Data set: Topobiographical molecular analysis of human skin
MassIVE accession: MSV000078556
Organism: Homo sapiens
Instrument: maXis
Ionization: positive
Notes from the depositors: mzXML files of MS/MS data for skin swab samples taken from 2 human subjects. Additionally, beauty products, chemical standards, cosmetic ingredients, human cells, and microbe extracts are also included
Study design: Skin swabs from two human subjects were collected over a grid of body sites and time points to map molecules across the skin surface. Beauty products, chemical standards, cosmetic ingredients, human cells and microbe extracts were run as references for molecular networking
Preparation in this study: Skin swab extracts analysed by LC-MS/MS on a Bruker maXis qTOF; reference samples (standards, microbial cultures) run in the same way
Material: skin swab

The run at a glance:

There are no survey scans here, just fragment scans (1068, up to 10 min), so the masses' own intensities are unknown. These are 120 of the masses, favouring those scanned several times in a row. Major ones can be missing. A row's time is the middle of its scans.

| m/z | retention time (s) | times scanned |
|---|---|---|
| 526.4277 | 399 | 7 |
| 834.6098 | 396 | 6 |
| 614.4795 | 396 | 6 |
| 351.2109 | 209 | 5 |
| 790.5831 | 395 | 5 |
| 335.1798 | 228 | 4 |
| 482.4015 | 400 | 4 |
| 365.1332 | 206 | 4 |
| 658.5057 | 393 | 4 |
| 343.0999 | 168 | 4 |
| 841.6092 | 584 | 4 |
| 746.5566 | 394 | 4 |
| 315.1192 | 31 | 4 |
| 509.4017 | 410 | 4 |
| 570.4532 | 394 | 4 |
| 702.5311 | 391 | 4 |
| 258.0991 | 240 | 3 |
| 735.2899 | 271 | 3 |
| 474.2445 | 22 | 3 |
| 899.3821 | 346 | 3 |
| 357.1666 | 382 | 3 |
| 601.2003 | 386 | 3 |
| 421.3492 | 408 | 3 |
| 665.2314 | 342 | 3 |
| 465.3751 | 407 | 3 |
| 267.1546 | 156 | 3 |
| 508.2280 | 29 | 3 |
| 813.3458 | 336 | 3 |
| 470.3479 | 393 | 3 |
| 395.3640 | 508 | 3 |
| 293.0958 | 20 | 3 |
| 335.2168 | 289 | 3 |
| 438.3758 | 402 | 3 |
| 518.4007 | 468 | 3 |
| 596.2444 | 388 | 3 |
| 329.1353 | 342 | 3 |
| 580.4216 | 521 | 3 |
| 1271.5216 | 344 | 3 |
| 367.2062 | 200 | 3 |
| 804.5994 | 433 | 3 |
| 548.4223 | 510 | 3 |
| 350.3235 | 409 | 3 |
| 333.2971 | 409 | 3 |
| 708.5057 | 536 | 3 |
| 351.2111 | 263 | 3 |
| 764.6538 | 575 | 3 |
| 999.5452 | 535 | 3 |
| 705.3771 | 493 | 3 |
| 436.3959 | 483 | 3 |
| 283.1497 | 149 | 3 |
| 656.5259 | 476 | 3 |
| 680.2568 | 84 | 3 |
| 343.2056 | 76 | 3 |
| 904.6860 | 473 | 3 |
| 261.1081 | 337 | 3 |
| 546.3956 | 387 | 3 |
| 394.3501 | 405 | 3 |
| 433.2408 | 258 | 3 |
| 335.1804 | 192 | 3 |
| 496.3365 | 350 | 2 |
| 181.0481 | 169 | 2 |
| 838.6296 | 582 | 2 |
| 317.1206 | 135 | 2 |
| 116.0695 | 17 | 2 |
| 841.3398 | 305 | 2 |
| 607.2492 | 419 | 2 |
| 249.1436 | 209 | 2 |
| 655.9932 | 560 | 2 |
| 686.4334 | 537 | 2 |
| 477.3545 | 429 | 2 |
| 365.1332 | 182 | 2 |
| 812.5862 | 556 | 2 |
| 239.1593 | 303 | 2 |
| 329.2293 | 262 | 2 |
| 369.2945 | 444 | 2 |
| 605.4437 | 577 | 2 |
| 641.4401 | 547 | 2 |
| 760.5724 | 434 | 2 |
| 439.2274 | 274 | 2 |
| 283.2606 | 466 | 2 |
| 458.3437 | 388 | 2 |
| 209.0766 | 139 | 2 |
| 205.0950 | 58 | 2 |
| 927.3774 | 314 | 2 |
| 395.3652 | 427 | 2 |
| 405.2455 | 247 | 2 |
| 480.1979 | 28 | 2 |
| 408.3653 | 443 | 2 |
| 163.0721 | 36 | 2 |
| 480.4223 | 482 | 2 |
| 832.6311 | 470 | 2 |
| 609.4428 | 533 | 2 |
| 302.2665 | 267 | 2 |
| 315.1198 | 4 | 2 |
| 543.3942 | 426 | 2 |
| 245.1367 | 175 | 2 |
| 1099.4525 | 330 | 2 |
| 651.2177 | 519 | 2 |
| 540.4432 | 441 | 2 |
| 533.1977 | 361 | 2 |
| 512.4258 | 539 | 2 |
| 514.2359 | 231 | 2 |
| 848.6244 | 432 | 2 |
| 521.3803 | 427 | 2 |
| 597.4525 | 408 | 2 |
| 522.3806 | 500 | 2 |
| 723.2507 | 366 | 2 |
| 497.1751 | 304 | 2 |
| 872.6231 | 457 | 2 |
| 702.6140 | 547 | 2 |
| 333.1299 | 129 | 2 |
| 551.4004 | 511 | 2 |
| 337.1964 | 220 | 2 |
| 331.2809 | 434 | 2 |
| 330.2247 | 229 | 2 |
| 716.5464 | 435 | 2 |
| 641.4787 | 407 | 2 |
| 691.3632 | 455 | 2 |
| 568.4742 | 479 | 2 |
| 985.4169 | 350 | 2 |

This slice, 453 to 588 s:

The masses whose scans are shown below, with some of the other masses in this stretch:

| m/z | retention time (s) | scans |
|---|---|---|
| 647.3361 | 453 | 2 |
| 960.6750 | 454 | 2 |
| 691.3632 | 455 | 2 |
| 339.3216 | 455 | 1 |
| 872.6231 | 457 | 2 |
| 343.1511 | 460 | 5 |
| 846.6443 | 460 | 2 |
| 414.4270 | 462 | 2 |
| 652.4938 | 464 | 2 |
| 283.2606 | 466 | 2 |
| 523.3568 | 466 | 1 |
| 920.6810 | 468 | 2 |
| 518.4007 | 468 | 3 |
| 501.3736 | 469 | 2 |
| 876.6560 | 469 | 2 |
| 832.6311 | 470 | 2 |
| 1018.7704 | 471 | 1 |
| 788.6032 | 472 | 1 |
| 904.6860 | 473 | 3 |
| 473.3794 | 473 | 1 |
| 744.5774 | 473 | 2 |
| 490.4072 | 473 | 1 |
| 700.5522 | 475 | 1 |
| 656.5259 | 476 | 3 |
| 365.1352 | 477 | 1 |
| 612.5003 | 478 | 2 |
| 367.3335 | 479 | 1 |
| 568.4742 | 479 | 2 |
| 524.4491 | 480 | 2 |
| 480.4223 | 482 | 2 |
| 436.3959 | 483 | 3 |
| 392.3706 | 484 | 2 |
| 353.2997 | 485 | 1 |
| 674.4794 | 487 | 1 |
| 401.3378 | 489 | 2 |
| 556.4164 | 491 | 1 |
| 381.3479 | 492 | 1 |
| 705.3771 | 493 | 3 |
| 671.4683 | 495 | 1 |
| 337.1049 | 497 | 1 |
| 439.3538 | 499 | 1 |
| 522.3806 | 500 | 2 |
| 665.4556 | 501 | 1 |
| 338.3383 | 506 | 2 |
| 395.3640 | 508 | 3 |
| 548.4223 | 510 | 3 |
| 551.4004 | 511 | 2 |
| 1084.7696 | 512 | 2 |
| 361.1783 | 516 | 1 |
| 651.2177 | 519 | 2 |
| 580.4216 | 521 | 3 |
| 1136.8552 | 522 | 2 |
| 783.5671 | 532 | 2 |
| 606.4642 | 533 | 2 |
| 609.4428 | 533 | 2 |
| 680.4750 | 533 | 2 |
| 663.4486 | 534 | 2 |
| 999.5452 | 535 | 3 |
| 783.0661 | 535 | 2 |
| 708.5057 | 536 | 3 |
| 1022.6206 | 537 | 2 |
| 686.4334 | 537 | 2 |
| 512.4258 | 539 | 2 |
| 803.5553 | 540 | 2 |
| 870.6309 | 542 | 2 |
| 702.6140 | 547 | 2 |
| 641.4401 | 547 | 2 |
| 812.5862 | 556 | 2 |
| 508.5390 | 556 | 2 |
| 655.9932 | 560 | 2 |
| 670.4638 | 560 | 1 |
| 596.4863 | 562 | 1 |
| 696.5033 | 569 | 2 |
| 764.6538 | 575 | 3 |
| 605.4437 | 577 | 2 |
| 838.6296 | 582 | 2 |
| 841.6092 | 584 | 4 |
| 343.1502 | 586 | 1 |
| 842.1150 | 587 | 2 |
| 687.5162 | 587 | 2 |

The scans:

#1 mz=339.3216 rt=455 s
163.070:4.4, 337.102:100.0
Best ion formula, uncertain: C22H43O2+. This scan alone may not settle the call. Much of the strong signal is not assigned to this ion.

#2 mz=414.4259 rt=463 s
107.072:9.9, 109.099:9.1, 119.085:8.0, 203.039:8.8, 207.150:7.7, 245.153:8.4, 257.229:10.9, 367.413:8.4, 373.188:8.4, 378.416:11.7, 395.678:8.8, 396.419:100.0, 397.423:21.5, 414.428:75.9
Best ion formula, uncertain: C26H56NO2+. This scan alone may not settle the call. (p = 0.69).
Peaks: 109.099: C8H13+; 396.419: C26H54NO+; 414.428: C26H56NO2+ precursor

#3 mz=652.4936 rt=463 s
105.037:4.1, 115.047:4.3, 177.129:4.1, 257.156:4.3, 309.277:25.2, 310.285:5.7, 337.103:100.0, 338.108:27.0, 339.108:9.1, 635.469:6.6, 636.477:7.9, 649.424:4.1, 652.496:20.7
The ion is C34H70NO10+. This scan alone may not settle the call.

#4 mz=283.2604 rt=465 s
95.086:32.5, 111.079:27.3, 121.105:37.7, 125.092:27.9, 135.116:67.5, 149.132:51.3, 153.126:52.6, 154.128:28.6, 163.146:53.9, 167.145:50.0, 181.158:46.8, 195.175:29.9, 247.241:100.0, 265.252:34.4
Best ion formula, uncertain: C18H35O2+. This scan alone may not settle the call. (p = 0.88).
Peaks: 95.086: C7H11+; 111.079: C7H11O+; 135.116: C10H15+; 149.132: C11H17+; 153.126: C10H17O+; 181.158: C12H21O+; 195.175: C13H23O+; 247.241: C18H31+; 265.252: C18H33O+

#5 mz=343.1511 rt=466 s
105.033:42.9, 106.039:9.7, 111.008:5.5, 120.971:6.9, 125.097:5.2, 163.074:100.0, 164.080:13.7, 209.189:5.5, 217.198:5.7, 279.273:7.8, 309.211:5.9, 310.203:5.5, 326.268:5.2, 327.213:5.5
Likely formula C20H22O5 ([M+H]+, ion C20H23O5+). This scan alone may not settle the call. (p = 0.73).
Candidates for C20H22O5 [M+H]+, with the chance of each: Di(propylene glycol) dibenzoate, CC(COCC(C)OC(=O)c1ccccc1)OC(=O)c1ccccc1 (22%); 2-(2-benzoyloxypropoxy)propyl benzoate, CC(COC(=O)c1ccccc1)OCC(C)OC(=O)c1ccccc1 (13%); 3-(3-benzoyloxypropoxy)propyl benzoate, O=C(OCCCOCCCOC(=O)c1ccccc1)c1ccccc1 (7%); not listed (58%)
Peaks: 105.033: C7H5O+; 111.008: C5H3O3+; 125.097: C8H13O+; 163.074: C10H11O2+

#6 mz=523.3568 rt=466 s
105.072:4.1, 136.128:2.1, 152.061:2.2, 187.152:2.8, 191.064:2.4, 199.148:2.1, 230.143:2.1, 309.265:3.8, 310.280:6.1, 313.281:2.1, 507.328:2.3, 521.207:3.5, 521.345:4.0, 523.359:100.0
Best ion formula, uncertain: C28H52NaO7+. This ion alone may not settle the call.

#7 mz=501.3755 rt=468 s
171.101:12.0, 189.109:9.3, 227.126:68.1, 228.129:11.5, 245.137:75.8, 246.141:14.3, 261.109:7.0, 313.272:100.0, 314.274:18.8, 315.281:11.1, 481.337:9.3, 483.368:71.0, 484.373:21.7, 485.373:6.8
Best ion formula, uncertain: C28H53O7+.
Peaks: 171.101: C9H15O3+; 189.109: C9H17O4+; 227.126: C12H19O4+; 245.137: C12H21O5+; 313.272: C19H37O3+; 483.368: C28H51O6+

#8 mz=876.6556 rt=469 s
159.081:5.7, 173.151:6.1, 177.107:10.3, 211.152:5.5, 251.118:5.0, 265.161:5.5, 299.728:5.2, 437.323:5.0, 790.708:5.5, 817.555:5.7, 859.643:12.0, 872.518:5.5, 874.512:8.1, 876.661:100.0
The ion is C44H94NO15+. This scan alone may not settle the call.

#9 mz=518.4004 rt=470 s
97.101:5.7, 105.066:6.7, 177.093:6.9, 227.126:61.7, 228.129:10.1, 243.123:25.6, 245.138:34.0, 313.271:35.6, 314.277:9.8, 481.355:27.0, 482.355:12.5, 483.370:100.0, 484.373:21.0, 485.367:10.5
Best ion formula, uncertain: C28H56NO7+.
Peaks: 97.101: C7H13+; 227.126: C12H19O4+; 243.123: C12H19O5+; 245.138: C12H21O5+; 313.271: C19H37O3+; 483.370: C28H51O6+

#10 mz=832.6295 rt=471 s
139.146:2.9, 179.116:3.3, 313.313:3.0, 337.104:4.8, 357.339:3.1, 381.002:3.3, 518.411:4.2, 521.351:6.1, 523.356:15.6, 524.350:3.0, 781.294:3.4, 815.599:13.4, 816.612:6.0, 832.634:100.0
The ion is C42H90NO14+. This scan alone may not settle the call.

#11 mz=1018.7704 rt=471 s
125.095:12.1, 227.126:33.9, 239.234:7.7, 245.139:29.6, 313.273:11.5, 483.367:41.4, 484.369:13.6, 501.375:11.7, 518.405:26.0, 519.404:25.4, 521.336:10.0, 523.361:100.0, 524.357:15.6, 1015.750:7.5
The ion is C56H108NO14+. (p = 0.98). Likely class: Glycerolipids. This ion alone may not settle the call.
Peaks: 125.095: C8H13O+; 227.126: C12H19O4+; 239.234: C16H31O+; 313.273: C19H37O3+; 483.367: C28H51O6+; 518.405: C28H56NO7+; 519.404: C32H55O5+

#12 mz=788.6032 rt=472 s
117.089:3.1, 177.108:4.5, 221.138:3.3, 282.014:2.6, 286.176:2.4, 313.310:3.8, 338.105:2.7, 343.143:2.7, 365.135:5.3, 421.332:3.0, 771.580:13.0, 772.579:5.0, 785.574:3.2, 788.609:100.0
The ion is C40H86NO13+. This scan alone may not settle the call. (p = 0.90).
Peaks: 117.089: C6H13O2+; 221.138: C10H21O5+; 313.310: C20H41O2+; 771.580: C40H83O13+; 772.579: C39H82NO13+; 788.609: C40H86NO13+ precursor

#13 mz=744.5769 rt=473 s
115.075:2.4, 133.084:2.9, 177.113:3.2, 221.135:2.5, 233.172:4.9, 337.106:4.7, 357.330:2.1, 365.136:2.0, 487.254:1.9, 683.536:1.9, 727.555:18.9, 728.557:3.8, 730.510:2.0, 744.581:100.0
Likely formula C38H78O12 ([M+NH4]+, ion C38H82NO12+). (p = 0.84). Likely class: Organooxygen compounds. This scan alone may not settle the call.
Candidates for C38H78O12 [M+NH4]+, with the chance of each: CCCCCCCCCCCCCCCCOCCOCCOCCOCCOCCOCCOCCOCCOCCOCCOCCO (39%); not listed (61%)
Peaks: 115.075: C6H11O2+; 133.084: C6H13O3+; 177.113: C8H17O4+; 221.135: C10H21O5+; 233.172: C12H25O4+; 357.330: C22H45O3+; 727.555: C38H79O12+; 744.581: C38H82NO12+ precursor

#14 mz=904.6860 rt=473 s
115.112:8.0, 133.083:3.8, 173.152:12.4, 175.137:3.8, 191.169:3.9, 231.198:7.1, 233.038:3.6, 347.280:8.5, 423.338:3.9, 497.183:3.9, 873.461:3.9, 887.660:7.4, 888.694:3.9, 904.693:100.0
Best ion formula, uncertain: C46H98NO15+. This ion alone may not settle the call. (p = 0.70).
Peaks: 115.112: C7H15O+; 173.152: C10H21O2+; 887.660: C46H95O15+; 904.693: C46H98NO15+ precursor

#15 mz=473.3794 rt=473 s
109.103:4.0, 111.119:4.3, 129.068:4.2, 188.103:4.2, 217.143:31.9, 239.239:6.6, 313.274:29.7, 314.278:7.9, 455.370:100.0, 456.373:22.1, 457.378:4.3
Best ion formula, uncertain: C27H53O6+.
Peaks: 129.068: C10H9+; 217.143: C11H21O4+; 313.274: C19H37O3+; 455.370: C27H51O5+

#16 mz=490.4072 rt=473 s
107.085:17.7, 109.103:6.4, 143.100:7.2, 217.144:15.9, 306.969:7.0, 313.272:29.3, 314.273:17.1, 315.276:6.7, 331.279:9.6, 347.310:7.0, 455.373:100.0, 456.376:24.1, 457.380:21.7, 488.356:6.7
Best ion formula, uncertain: C27H56NO6+.
Peaks: 107.085: C8H11+; 313.272: C19H37O3+; 331.279: C19H39O4+; 347.310: C20H43O4+; 455.373: C27H51O5+

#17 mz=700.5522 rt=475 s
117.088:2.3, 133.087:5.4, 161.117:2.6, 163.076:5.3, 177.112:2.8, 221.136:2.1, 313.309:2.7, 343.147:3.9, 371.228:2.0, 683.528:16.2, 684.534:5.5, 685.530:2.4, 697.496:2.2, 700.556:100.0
Likely formula C36H74O11 ([M+NH4]+, ion C36H78NO11+). This scan alone may not settle the call. (p = 0.71).
Candidates for C36H74O11 [M+NH4]+, with the chance of each: CCCCCCCCCCCCCCCCOCCOCCOCCOCCOCCOCCOCCOCCOCCOCCO (30%); not listed (70%)
Peaks: 117.088: C6H13O2+; 133.087: C6H13O3+; 161.117: C8H17O3+; 163.076: C10H11O2+; 177.112: C8H17O4+; 221.136: C10H21O5+; 313.309: C20H41O2+; 683.528: C36H75O11+; 700.556: C36H78NO11+ precursor

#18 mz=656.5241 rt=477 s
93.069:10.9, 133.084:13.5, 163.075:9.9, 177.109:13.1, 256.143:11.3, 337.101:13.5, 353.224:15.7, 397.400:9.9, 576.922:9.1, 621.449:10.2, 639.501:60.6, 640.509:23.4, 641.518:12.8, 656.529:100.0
Best ion formula, uncertain: C34H74NO10+. This scan alone may not settle the call.

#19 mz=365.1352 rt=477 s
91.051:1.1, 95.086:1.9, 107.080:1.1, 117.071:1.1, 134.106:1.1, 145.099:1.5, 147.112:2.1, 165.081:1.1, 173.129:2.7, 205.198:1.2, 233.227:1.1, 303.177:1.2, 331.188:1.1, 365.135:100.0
The ion is C20H22NaO5+. This ion alone may not settle the call.

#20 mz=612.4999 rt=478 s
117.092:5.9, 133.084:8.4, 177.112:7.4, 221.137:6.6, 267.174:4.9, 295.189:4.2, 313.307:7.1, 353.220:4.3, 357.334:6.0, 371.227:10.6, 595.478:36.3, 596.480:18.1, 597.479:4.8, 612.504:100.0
Likely formula C32H66O9 ([M+NH4]+, ion C32H70NO9+). (p = 0.77).
Candidates for C32H66O9 [M+NH4]+, with the chance of each: CCCCCCCCCCCCCCCCOCCOCCOCCOCCOCCOCCOCCOCCO (52%); not listed (48%)
Peaks: 117.092: C6H13O2+; 267.174: C19H23O+; 295.189: C17H27O4+; 313.307: C20H41O2+; 371.227: C16H35O9+; 595.478: C32H67O9+; 612.504: C32H70NO9+ precursor

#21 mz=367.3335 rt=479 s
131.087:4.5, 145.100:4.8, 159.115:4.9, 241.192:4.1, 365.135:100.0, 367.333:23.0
Best ion formula, uncertain: C27H43+. This scan alone may not settle the call. Much of the strong signal is not assigned to this ion.

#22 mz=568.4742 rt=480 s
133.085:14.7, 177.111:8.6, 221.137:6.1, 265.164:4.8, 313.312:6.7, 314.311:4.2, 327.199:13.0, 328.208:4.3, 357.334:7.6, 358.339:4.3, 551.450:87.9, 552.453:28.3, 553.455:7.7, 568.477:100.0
Tentatively CCCCCCCCCCCCCCCCOCCOCCOCCOCCOCCOCCOCCO or a related isomer (C30H62O8, [M+NH4]+). (p = 0.50). Likely class: Organooxygen compounds.
Peaks: 265.164: C12H25O6+; 327.199: C14H31O8+; 551.450: C30H63O8+; 568.477: C30H66NO8+ precursor

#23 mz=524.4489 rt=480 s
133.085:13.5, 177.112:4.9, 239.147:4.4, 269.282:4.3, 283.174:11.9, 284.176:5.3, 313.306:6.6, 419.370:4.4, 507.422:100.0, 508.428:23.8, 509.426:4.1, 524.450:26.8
Likely formula C28H58O7 ([M+NH4]+, ion C28H62NO7+). (p = 0.93). Likely class: Organooxygen compounds. This scan alone may not settle the call.
Candidates for C28H58O7 [M+NH4]+, with the chance of each: CCCCCCCCCCCCCCCCOCCOCCOCCOCCOCCOCCO (47%); not listed (53%)
Peaks: 239.147: C10H23O6+; 269.282: C18H37O+; 283.174: C12H27O7+; 419.370: C24H51O5+; 507.422: C28H59O7+; 524.450: C28H62NO7+ precursor

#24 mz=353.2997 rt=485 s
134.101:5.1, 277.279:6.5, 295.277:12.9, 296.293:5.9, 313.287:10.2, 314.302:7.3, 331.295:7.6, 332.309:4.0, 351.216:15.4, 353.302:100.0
Best ion formula, uncertain: C20H42NaO3+. This ion alone may not settle the call.

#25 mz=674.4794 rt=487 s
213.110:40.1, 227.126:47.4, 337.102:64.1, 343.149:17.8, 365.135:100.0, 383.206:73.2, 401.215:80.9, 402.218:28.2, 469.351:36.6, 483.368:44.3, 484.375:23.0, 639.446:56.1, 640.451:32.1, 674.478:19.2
Best ion formula, uncertain: C36H68NO10+. (p = 0.89). Likely class: Glycerolipids. This scan alone may not settle the call.
Peaks: 213.110: C11H17O4+; 227.126: C12H19O4+; 401.215: C20H33O8+; 469.351: C27H49O6+; 483.368: C28H51O6+; 639.446: C36H63O9+; 674.478: C36H68NO10+ precursor

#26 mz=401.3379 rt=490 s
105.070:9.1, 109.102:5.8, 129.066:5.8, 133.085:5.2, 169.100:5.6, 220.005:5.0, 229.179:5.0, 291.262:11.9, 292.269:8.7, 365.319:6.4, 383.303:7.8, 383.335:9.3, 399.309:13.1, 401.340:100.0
The ion is C27H45O2+. This scan alone may not settle the call.

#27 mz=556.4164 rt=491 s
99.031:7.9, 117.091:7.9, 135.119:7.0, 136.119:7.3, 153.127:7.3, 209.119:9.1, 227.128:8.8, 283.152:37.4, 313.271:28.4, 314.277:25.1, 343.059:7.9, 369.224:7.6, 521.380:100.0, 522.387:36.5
Best ion formula, uncertain: C31H58NO7+.
Peaks: 117.091: C6H13O2+; 153.127: C10H17O+; 227.128: C12H19O4+; 283.152: C15H23O5+; 313.271: C19H37O3+; 369.224: C20H33O6+; 521.380: C31H53O6+

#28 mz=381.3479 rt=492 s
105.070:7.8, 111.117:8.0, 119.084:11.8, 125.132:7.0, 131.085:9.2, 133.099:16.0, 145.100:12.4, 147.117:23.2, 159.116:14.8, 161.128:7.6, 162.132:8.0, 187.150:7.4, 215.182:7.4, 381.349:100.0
Best ion formula, uncertain: C28H45+. This scan alone may not settle the call. (p = 0.72).
Peaks: 105.070: C8H9+; 111.117: C8H15+; 119.084: C9H11+; 125.132: C9H17+; 131.085: C10H11+; 133.099: C10H13+; 145.100: C11H13+; 147.117: C11H15+; 159.116: C12H15+; 381.349: C28H45+ precursor

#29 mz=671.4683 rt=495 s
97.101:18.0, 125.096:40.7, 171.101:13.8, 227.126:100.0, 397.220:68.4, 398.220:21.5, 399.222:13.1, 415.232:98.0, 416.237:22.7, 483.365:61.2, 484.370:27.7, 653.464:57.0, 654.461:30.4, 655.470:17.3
Best ion formula, uncertain: C37H67O10+.
Peaks: 97.101: C7H13+; 125.096: C8H13O+; 171.101: C9H15O3+; 227.126: C12H19O4+; 397.220: C21H33O7+; 415.232: C21H35O8+; 483.365: C28H51O6+; 653.464: C37H65O9+

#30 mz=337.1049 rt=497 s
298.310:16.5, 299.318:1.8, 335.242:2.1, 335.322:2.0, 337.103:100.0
The ion is C18H18NaO5+. This ion alone may not settle the call.

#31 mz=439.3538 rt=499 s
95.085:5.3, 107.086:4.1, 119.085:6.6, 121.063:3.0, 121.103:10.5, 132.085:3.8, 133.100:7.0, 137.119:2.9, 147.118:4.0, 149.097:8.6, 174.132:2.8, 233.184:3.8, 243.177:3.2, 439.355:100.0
Best ion formula, uncertain: C30H47O2+. This scan alone may not settle the call.

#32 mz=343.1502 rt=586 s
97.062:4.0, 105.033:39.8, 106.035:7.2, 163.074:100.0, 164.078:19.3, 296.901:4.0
Tentatively Di(propylene glycol) dibenzoate, CC(COCC(C)OC(=O)c1ccccc1)OC(=O)c1ccccc1 (C20H22O5, [M+H]+). This scan alone may not settle the call. (p = 0.51).
Candidates for C20H22O5 [M+H]+, with the chance of each: Di(propylene glycol) dibenzoate, CC(COCC(C)OC(=O)c1ccccc1)OC(=O)c1ccccc1 (51%); 2-(2-benzoyloxypropoxy)propyl benzoate, CC(COC(=O)c1ccccc1)OCC(C)OC(=O)c1ccccc1 (9%); 3-(3-benzoyloxypropoxy)propyl benzoate, O=C(OCCCOCCCOC(=O)c1ccccc1)c1ccccc1 (8%); 2-(1-benzoyloxypropan-2-yloxy)propyl benzoate, CC(COC(=O)c1ccccc1)OC(C)COC(=O)c1ccccc1 (7%); not listed (25%)
Peaks: 97.062: C6H9O+; 105.033: C7H5O+; 163.074: C10H11O2+

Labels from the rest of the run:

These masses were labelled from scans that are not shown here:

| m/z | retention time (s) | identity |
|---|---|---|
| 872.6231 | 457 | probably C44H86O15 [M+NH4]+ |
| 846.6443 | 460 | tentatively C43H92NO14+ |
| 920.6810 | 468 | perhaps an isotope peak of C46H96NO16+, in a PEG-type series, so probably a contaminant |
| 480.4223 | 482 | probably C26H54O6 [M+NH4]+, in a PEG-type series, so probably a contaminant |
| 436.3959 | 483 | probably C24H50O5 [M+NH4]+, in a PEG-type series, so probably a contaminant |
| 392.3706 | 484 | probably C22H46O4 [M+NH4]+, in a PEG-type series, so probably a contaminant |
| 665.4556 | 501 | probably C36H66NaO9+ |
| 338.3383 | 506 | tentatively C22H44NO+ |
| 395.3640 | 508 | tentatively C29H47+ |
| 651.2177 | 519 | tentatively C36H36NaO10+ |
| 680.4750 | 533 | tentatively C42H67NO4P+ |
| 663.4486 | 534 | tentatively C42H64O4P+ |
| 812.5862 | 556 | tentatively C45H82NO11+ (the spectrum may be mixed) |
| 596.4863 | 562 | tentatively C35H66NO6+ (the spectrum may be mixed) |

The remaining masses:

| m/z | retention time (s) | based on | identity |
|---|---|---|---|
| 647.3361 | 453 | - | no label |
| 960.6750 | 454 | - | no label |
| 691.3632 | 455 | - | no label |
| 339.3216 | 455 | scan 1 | tentatively C22H43O2+ (the spectrum may be mixed) |
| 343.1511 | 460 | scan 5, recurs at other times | probably C20H22O5 [M+H]+ (perhaps background, or a peak's tail) |
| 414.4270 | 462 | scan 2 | tentatively C26H56NO2+ |
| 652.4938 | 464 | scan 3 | probably C34H70NO10+ |
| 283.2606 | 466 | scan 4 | tentatively C18H35O2+ |
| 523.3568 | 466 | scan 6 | tentatively C28H52NaO7+ |
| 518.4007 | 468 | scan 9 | tentatively C28H56NO7+ |
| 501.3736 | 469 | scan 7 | tentatively C28H53O7+ |
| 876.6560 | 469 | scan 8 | probably C44H94NO15+, in a PEG-type series, so probably a contaminant |
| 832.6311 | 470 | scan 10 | probably C42H90NO14+, in a PEG-type series, so probably a contaminant |
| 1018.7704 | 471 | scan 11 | probably C56H108NO14+ |
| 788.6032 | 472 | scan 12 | probably C40H86NO13+, in a PEG-type series, so probably a contaminant |
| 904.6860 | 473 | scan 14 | tentatively C46H98NO15+ |
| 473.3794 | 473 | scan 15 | tentatively C27H53O6+ |
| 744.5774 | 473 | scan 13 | probably C38H78O12 [M+NH4]+, in a PEG-type series, so probably a contaminant |
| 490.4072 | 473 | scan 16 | tentatively C27H56NO6+ |
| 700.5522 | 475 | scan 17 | probably C36H74O11 [M+NH4]+, in a PEG-type series, so probably a contaminant |
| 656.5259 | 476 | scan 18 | tentatively C34H74NO10+, in a PEG-type series, so probably a contaminant |
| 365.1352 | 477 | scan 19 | probably C20H22NaO5+ |
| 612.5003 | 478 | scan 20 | probably C32H66O9 [M+NH4]+, in a PEG-type series, so probably a contaminant |
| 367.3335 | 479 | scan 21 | tentatively C27H43+ (the spectrum may be mixed) |
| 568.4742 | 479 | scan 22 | tentatively CCCCCCCCCCCCCCCCOCCOCCOCCOCCOCCOCCOCCO or an isomer, C30H62O8 [M+NH4]+, usually a lab contaminant |
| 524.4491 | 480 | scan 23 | probably C28H58O7 [M+NH4]+, in a PEG-type series, so probably a contaminant |
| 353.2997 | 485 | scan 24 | tentatively C20H42NaO3+ |
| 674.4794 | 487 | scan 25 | tentatively C36H68NO10+ |
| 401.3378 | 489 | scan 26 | probably C27H45O2+ |
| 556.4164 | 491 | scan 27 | tentatively C31H58NO7+ |
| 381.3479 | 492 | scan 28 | tentatively C28H45+ |
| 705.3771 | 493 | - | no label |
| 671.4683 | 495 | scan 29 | tentatively C37H67O10+ |
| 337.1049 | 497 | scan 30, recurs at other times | probably C18H18NaO5+ (perhaps background, or a peak's tail) |
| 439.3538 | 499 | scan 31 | tentatively C30H47O2+ |
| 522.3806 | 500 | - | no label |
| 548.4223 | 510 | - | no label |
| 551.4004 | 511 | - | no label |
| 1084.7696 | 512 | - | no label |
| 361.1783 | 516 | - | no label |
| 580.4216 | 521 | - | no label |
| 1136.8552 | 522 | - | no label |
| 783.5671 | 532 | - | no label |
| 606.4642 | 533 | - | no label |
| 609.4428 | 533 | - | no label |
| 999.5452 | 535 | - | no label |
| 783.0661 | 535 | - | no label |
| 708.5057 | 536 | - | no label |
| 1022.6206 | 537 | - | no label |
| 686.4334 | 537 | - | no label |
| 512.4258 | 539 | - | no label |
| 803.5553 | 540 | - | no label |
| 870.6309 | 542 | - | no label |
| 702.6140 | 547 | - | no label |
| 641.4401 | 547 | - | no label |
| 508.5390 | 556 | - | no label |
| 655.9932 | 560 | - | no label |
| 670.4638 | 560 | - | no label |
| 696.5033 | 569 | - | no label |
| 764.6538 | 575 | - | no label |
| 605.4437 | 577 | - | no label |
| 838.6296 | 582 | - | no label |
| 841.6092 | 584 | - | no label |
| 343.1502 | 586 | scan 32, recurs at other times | tentatively Di(propylene glycol) dibenzoate, C20H22O5 [M+H]+, usually a lab contaminant (perhaps background, or a peak's tail) |
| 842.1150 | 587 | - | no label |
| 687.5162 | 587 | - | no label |